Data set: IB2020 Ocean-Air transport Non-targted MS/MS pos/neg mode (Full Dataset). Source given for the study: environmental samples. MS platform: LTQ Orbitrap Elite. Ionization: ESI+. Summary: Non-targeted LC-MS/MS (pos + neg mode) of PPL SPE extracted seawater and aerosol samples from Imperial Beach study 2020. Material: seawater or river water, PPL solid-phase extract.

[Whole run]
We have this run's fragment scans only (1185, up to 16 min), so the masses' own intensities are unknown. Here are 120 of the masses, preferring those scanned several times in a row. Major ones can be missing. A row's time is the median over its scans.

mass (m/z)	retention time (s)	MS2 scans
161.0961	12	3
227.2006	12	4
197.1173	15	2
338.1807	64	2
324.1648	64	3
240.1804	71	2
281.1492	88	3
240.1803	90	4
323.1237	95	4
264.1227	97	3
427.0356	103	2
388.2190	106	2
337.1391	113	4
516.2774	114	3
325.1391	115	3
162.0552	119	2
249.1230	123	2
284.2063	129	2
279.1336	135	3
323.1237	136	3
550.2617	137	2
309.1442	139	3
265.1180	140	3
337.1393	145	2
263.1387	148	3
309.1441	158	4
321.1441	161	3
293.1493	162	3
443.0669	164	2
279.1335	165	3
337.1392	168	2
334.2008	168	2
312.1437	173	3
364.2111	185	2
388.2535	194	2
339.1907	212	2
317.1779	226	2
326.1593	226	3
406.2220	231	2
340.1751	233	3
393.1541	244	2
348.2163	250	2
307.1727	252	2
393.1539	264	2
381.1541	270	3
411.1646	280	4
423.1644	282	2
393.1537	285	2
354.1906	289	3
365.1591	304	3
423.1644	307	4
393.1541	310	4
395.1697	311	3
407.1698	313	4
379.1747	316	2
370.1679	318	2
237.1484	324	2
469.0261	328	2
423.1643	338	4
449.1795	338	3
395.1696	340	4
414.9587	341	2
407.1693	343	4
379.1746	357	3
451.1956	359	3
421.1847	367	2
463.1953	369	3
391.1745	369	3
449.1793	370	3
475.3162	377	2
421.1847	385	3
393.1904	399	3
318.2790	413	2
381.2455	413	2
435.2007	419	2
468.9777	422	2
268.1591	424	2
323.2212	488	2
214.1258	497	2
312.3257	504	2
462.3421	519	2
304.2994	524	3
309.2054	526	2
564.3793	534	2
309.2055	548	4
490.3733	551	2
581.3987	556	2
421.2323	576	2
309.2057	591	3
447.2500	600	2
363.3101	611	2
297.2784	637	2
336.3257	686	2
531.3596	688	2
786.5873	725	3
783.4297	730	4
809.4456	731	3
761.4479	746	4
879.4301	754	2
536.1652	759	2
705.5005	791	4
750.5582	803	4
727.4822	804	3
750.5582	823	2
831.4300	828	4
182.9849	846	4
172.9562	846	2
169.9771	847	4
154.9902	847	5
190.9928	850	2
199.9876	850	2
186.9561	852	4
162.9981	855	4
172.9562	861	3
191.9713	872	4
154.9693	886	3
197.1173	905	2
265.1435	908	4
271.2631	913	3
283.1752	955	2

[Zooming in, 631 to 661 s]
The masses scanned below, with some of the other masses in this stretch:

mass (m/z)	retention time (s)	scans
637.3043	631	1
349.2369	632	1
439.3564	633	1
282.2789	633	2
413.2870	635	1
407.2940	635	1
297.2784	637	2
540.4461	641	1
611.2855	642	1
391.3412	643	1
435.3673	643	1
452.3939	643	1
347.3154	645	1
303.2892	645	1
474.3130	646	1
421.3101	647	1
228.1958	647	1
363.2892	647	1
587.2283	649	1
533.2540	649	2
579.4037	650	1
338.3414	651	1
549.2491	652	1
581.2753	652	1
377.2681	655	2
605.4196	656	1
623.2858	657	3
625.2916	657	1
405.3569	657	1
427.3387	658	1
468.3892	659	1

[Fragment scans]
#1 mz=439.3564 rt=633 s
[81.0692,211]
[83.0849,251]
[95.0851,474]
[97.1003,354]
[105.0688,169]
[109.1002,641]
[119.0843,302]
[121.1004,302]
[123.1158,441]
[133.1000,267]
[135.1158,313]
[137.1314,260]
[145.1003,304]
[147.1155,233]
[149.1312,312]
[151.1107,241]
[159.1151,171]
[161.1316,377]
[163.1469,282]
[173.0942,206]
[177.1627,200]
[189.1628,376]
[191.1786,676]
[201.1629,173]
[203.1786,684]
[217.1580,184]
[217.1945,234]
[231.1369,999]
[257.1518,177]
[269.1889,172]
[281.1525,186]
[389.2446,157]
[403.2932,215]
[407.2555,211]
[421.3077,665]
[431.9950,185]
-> The ion is C30H47O2+.

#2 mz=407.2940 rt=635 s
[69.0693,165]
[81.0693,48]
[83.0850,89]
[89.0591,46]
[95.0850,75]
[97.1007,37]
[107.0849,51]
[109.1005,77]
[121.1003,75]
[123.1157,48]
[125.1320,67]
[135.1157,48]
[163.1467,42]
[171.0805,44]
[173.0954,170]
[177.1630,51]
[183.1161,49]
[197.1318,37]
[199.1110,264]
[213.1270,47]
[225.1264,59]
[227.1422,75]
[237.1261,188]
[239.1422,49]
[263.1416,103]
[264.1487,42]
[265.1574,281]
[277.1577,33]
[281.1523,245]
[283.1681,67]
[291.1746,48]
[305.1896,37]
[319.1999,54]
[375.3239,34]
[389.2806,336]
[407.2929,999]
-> The ion is C28H39O2+.

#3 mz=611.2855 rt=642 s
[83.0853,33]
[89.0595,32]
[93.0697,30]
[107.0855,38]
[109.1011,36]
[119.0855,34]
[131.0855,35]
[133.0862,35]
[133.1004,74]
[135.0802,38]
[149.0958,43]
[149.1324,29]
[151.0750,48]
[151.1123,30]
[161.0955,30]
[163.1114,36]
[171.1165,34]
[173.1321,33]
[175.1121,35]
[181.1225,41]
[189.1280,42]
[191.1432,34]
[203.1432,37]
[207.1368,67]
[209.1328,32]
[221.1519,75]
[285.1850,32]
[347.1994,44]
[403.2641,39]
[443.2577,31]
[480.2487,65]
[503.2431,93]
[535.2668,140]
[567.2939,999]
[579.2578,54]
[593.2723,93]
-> Mass differences fit CO2 to 567.2939. C35H39N4O6+; most likely C35H38N4O6 as [M+H]+. No structure assigned. Class: Tetrapyrroles and derivatives.
Ranked candidates for C35H38N4O6 [M+H]+: CCC1c2cc3[nH]c4c(c3C)C(=O)C(C(=O)O)c4c3nc(cc4[nH]c(cc(n2)C1C)c(C(C)=O)c4C)C(C)C3CCC(=O)OC 18%; CCC1c2cc3[nH]c4c(c3C)C(=O)C(C(=O)OC)c4c3nc(cc4[nH]c(cc(n2)C1C)c(C(C)=O)c4C)C(C)C3CCC(=O)O 9%; not listed 73%

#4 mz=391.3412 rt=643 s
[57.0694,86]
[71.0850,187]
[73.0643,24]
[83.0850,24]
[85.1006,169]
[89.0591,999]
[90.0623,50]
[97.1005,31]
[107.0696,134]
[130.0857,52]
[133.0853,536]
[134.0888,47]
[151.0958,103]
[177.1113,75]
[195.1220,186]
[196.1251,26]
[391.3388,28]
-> Tentatively 2-[2-[2-(2-tetradecoxyethoxy)ethoxy]ethoxy]ethanol, CCCCCCCCCCCCCCOCCOCCOCCOCCO or a related isomer (C22H46O5, [M+H]+).

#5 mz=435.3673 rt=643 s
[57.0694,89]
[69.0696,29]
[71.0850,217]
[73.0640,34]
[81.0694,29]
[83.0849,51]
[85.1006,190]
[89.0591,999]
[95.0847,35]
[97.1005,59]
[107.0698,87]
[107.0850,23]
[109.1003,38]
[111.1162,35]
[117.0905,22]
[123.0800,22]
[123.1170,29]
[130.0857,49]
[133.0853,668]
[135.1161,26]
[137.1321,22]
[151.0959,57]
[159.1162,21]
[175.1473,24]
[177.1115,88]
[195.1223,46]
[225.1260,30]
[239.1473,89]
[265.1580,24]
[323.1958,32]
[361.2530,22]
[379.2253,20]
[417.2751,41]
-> Tentatively CCCCCCCCCCCCCCOCCOCCOCCOCCOCCO or a related isomer (C24H50O6, [M+H]+).

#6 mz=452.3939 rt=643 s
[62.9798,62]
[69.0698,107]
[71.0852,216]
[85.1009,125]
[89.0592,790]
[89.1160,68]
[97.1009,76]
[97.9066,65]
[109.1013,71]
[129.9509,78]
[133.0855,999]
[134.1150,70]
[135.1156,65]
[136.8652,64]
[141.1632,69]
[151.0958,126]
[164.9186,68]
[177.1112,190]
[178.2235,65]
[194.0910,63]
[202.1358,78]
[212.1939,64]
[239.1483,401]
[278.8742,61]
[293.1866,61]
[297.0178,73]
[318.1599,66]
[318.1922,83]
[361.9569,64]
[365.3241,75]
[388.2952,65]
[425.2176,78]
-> Comes out with scan 5, and the two masses fit one molecule, C24H50O6, as [M+H]+ there and [M+NH4]+ here. That would make the ion C24H54NO6+.

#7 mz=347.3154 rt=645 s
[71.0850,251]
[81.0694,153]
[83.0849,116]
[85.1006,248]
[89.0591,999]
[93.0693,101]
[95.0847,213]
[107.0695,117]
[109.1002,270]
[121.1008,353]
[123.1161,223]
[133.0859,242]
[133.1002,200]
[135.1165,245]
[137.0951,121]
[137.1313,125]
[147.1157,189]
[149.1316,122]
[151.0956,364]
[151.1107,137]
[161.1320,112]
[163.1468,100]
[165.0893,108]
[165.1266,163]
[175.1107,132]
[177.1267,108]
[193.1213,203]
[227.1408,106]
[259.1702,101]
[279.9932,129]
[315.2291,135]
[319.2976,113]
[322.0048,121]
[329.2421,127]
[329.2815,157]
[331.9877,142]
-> C20H43O4+; most likely C20H42O4 as [M+H]+. No structure assigned.
Ranked candidates for C20H42O4 [M+H]+: 2-[2-(2-tetradecoxyethoxy)ethoxy]ethanol, CCCCCCCCCCCCCCOCCOCCOCCO 38%; 2-[2-(2-tetradecan-5-yloxyethoxy)ethoxy]ethanol, CCCCCCCCCC(CCCC)OCCOCCOCCO 5%; not listed 57%

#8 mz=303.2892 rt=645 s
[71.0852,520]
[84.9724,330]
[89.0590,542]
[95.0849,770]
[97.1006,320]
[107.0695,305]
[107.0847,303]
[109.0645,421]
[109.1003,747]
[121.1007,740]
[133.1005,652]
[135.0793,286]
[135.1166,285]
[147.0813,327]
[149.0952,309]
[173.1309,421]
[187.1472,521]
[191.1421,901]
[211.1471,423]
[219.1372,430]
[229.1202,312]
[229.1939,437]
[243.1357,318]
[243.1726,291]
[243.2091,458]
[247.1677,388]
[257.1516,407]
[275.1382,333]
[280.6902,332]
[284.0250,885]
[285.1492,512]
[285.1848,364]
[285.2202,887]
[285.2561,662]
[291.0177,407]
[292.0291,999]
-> The ion is C18H39O3+. A better scan would help confirm this.

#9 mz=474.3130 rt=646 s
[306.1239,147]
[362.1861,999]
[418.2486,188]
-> Mass differences fit C4H8 to 418.2486. Ion formula probably C28H45NO3P+.
Ranked candidates for C28H44NO3P [M+H]+: CC(C)(C)c1ccc(OP(N)(=O)Oc2ccc(C(C)(C)C)cc2C(C)(C)C)c(C(C)(C)C)c1 (in silico) 18%; not listed 82%

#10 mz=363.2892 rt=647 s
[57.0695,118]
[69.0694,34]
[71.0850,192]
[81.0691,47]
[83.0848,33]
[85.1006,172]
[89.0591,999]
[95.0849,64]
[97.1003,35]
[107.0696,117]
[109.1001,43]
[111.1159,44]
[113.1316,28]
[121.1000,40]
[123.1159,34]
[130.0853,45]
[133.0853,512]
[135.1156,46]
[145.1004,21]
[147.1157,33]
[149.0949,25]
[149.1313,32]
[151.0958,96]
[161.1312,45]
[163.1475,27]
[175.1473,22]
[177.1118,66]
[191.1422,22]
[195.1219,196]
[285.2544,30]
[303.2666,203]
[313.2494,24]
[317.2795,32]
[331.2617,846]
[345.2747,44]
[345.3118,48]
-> The ion is C23H39O3+.

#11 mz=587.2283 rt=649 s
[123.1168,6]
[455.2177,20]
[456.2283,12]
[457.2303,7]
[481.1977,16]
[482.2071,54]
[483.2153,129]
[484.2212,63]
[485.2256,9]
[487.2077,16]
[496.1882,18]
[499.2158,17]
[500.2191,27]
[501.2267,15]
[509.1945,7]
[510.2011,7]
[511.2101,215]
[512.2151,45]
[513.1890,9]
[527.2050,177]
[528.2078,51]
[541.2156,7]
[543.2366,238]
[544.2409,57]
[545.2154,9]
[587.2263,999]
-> Mass differences fit CO2 to 543.2366, C2H4O2 to 527.2050. Ion formula probably C35H31N4O5+. A better scan would help confirm this.
Ranked candidates for C35H30N4O5 [M+H]+: C=CC1=C(C)c2cc3[nH]c(c(C=CC(=O)O)c3C)c3c4nc(cc5[nH]c(cc1n2)c(C)c5C=C)C(C)=C4C(=O)C3C(=O)OC 27%; not listed 73%

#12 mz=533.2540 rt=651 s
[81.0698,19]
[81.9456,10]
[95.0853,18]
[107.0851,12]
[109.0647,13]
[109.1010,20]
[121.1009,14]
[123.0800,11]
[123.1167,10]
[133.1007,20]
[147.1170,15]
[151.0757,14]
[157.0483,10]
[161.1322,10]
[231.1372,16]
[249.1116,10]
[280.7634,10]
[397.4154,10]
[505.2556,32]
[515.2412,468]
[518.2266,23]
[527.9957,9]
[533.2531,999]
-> Mass differences fit H2O to 515.2412. C33H33N4O3+; most likely C33H32N4O3 as [M+H]+. No structure assigned. Class: Tetrapyrroles and derivatives. A better scan would help confirm this.

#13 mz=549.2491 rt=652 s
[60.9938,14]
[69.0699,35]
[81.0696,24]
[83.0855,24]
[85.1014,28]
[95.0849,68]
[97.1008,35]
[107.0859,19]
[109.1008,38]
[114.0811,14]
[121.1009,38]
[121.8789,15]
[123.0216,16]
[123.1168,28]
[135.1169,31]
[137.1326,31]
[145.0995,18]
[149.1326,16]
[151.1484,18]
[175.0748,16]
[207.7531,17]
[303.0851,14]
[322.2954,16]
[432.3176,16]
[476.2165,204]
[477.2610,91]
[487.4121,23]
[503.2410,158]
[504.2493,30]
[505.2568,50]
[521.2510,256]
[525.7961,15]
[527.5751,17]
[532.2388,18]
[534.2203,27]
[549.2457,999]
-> Mass differences fit CO to 521.2510, CO2 to 505.2568, CH2O2 to 503.2410. Ion formula probably C33H33N4O4+.
Ranked candidates for C33H32N4O4 [M+H]+: C=CC1=C(C)c2cc3[nH]c(c4c5[nH]c(cc6nc(cc1n2)C(C)=C6CC)c(C)c5C(=O)OC4=O)C(CCC=O)C3C (in silico) 8%; C=Cc1c(C)c2cc3[nH]c(cc4nc(cc5nc(cc1[nH]2)C(C)=C5CCC(=O)O)C(CC(=O)O)=C4C)c(C)c3C=C 6%; not listed 86%

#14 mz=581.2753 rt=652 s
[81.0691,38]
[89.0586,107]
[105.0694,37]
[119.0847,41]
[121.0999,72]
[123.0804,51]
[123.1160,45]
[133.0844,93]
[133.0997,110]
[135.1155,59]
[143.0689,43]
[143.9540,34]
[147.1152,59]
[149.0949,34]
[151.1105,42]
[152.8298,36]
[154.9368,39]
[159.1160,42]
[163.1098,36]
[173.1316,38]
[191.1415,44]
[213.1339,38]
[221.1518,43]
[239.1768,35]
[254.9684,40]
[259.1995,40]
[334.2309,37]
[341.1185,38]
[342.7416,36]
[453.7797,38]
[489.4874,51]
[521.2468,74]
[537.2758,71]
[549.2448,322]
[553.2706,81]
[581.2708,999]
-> C34H37N4O5+; most likely C34H36N4O5 as [M+H]+. No structure assigned. Class: Tetrapyrroles and derivatives. A better scan would help confirm this.
Ranked candidates for C34H36N4O5 [M+H]+: C=CC1=C(C)c2cc3nc(c4c5[nH]c(cc6[nH]c(cc1n2)C(C)C6CC)c(C)c5C(=O)OC4=O)C(CCC(=O)OC)C3C 26%; not listed 74%

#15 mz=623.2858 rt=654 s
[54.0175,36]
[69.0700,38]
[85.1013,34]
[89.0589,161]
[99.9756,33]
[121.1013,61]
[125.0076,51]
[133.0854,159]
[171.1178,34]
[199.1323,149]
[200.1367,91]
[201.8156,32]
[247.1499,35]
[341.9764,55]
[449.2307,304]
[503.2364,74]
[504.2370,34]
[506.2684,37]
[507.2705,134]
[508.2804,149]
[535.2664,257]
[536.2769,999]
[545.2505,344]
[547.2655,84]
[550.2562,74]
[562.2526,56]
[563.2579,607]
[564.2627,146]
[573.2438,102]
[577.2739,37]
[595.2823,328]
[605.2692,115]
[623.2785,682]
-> By mass alone: 133.0854 C6H13O3+, 89.0589 C4H9O2+.

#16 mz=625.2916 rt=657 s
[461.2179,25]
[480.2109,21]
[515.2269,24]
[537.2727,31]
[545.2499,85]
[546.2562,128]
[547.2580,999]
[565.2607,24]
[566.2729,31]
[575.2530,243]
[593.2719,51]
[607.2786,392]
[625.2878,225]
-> Best formula C34H40F3N4O2P as [M+H]+; not identified further.

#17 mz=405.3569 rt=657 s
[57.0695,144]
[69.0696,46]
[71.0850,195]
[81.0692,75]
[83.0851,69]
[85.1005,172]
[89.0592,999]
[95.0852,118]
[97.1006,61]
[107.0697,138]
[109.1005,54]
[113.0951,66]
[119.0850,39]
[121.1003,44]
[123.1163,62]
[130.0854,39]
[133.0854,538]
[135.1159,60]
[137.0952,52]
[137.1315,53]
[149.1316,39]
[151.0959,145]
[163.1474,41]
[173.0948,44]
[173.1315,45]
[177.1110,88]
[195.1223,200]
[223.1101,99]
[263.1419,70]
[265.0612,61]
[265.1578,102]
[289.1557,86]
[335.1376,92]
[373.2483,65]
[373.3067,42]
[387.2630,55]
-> Tentatively 2-[2-[2-(2-pentadecoxyethoxy)ethoxy]ethoxy]ethanol, CCCCCCCCCCCCCCCOCCOCCOCCOCCO or a related isomer (C23H48O5, [M+H]+).

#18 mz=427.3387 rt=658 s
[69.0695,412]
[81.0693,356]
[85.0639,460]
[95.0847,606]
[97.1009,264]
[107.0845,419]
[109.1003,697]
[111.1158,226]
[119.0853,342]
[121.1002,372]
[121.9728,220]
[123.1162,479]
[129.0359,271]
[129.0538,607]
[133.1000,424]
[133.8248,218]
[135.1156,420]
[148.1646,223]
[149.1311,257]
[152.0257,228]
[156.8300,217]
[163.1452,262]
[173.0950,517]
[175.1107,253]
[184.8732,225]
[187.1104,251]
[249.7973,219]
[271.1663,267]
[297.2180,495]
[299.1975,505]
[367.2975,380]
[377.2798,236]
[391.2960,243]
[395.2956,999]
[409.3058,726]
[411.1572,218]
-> Comes out with scan 17, and the two masses fit one molecule, C23H48O5, as [M+H]+ there and [M+Na]+ here. From this scan alone: By mass alone: 129.0538 C6H9O3+, 123.1162 C9H15+, 109.1003 C8H13+, 95.0847 C7H11+, 85.0639 C5H9O+.

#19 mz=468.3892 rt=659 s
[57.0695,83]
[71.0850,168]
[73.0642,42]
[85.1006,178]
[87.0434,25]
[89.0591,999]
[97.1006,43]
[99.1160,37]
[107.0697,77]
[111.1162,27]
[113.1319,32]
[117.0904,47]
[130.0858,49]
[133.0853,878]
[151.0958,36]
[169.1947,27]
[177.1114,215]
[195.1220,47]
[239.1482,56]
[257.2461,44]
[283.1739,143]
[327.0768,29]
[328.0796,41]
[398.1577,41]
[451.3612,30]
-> C24H54NO7+; most likely C24H50O7 as [M+NH4]+. No structure assigned.
Ranked candidates for C24H50O7 [M+NH4]+: Hexaethylene glycol monododecyl ether, CCCCCCCCCCCCOCCOCCOCCOCCOCCOCCO 38%; CCCCCCCCCCC(C)OCCOCCOCCOCCOCCOCCO (in silico) 5%; not listed 57%

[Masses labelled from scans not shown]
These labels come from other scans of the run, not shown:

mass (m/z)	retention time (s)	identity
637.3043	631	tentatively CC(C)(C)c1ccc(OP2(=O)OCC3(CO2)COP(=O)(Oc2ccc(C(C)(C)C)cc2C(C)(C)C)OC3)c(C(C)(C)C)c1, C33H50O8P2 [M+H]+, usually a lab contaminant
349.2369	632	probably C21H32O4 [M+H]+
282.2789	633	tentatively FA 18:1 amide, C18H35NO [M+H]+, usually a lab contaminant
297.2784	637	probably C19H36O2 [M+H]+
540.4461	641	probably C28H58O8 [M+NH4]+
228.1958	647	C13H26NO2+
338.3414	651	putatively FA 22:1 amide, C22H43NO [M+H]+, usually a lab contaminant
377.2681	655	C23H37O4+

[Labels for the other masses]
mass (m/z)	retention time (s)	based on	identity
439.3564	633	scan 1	C30H47O2+
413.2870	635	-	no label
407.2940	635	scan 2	C28H39O2+
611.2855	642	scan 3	probably C35H38N4O6 [M+H]+
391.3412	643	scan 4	tentatively 2-[2-[2-(2-tetradecoxyethoxy)ethoxy]ethoxy]ethanol or an isomer, C22H46O5 [M+H]+, usually a lab contaminant
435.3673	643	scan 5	tentatively CCCCCCCCCCCCCCOCCOCCOCCOCCOCCO or an isomer, C24H50O6 [M+H]+, usually a lab contaminant
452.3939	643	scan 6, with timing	probably [M+NH4]+ of the molecule that gives 435.3673 (tentatively CCCCCCCCCCCCCCOCCOCCOCCOCCOCCO or an isomer), usually a lab contaminant
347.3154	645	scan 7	probably C20H42O4 [M+H]+
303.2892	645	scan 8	probably C18H39O3+
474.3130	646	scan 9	tentatively C28H45NO3P+
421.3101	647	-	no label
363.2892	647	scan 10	C23H39O3+
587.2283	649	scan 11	tentatively C35H31N4O5+
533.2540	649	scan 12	probably C33H32N4O3 [M+H]+
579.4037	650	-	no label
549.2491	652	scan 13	tentatively C33H33N4O4+
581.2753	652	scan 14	probably C34H36N4O5 [M+H]+
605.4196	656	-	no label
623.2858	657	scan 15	no label
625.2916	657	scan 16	probably C34H40F3N4O2P [M+H]+
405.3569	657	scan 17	tentatively 2-[2-[2-(2-pentadecoxyethoxy)ethoxy]ethoxy]ethanol or an isomer, C23H48O5 [M+H]+, usually a lab contaminant
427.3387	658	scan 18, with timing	probably [M+Na]+ of the molecule that gives 405.3569 (C23H48O5), usually a lab contaminant
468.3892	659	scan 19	probably C24H50O7 [M+NH4]+

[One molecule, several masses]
- At 643 s, 2 masses probably come from one molecule, tentatively CCCCCCCCCCCCCCOCCOCCOCCOCCOCCO or an isomer (C24H50O6), usually a lab contaminant: 435.3673 [M+H]+ and 452.3939 [M+NH4]+.
- At 657 s, 2 masses probably come from one molecule, tentatively 2-[2-[2-(2-pentadecoxyethoxy)ethoxy]ethoxy]ethanol or an isomer (C23H48O5), usually a lab contaminant: 405.3569 [M+H]+ and 427.3387 [M+Na]+.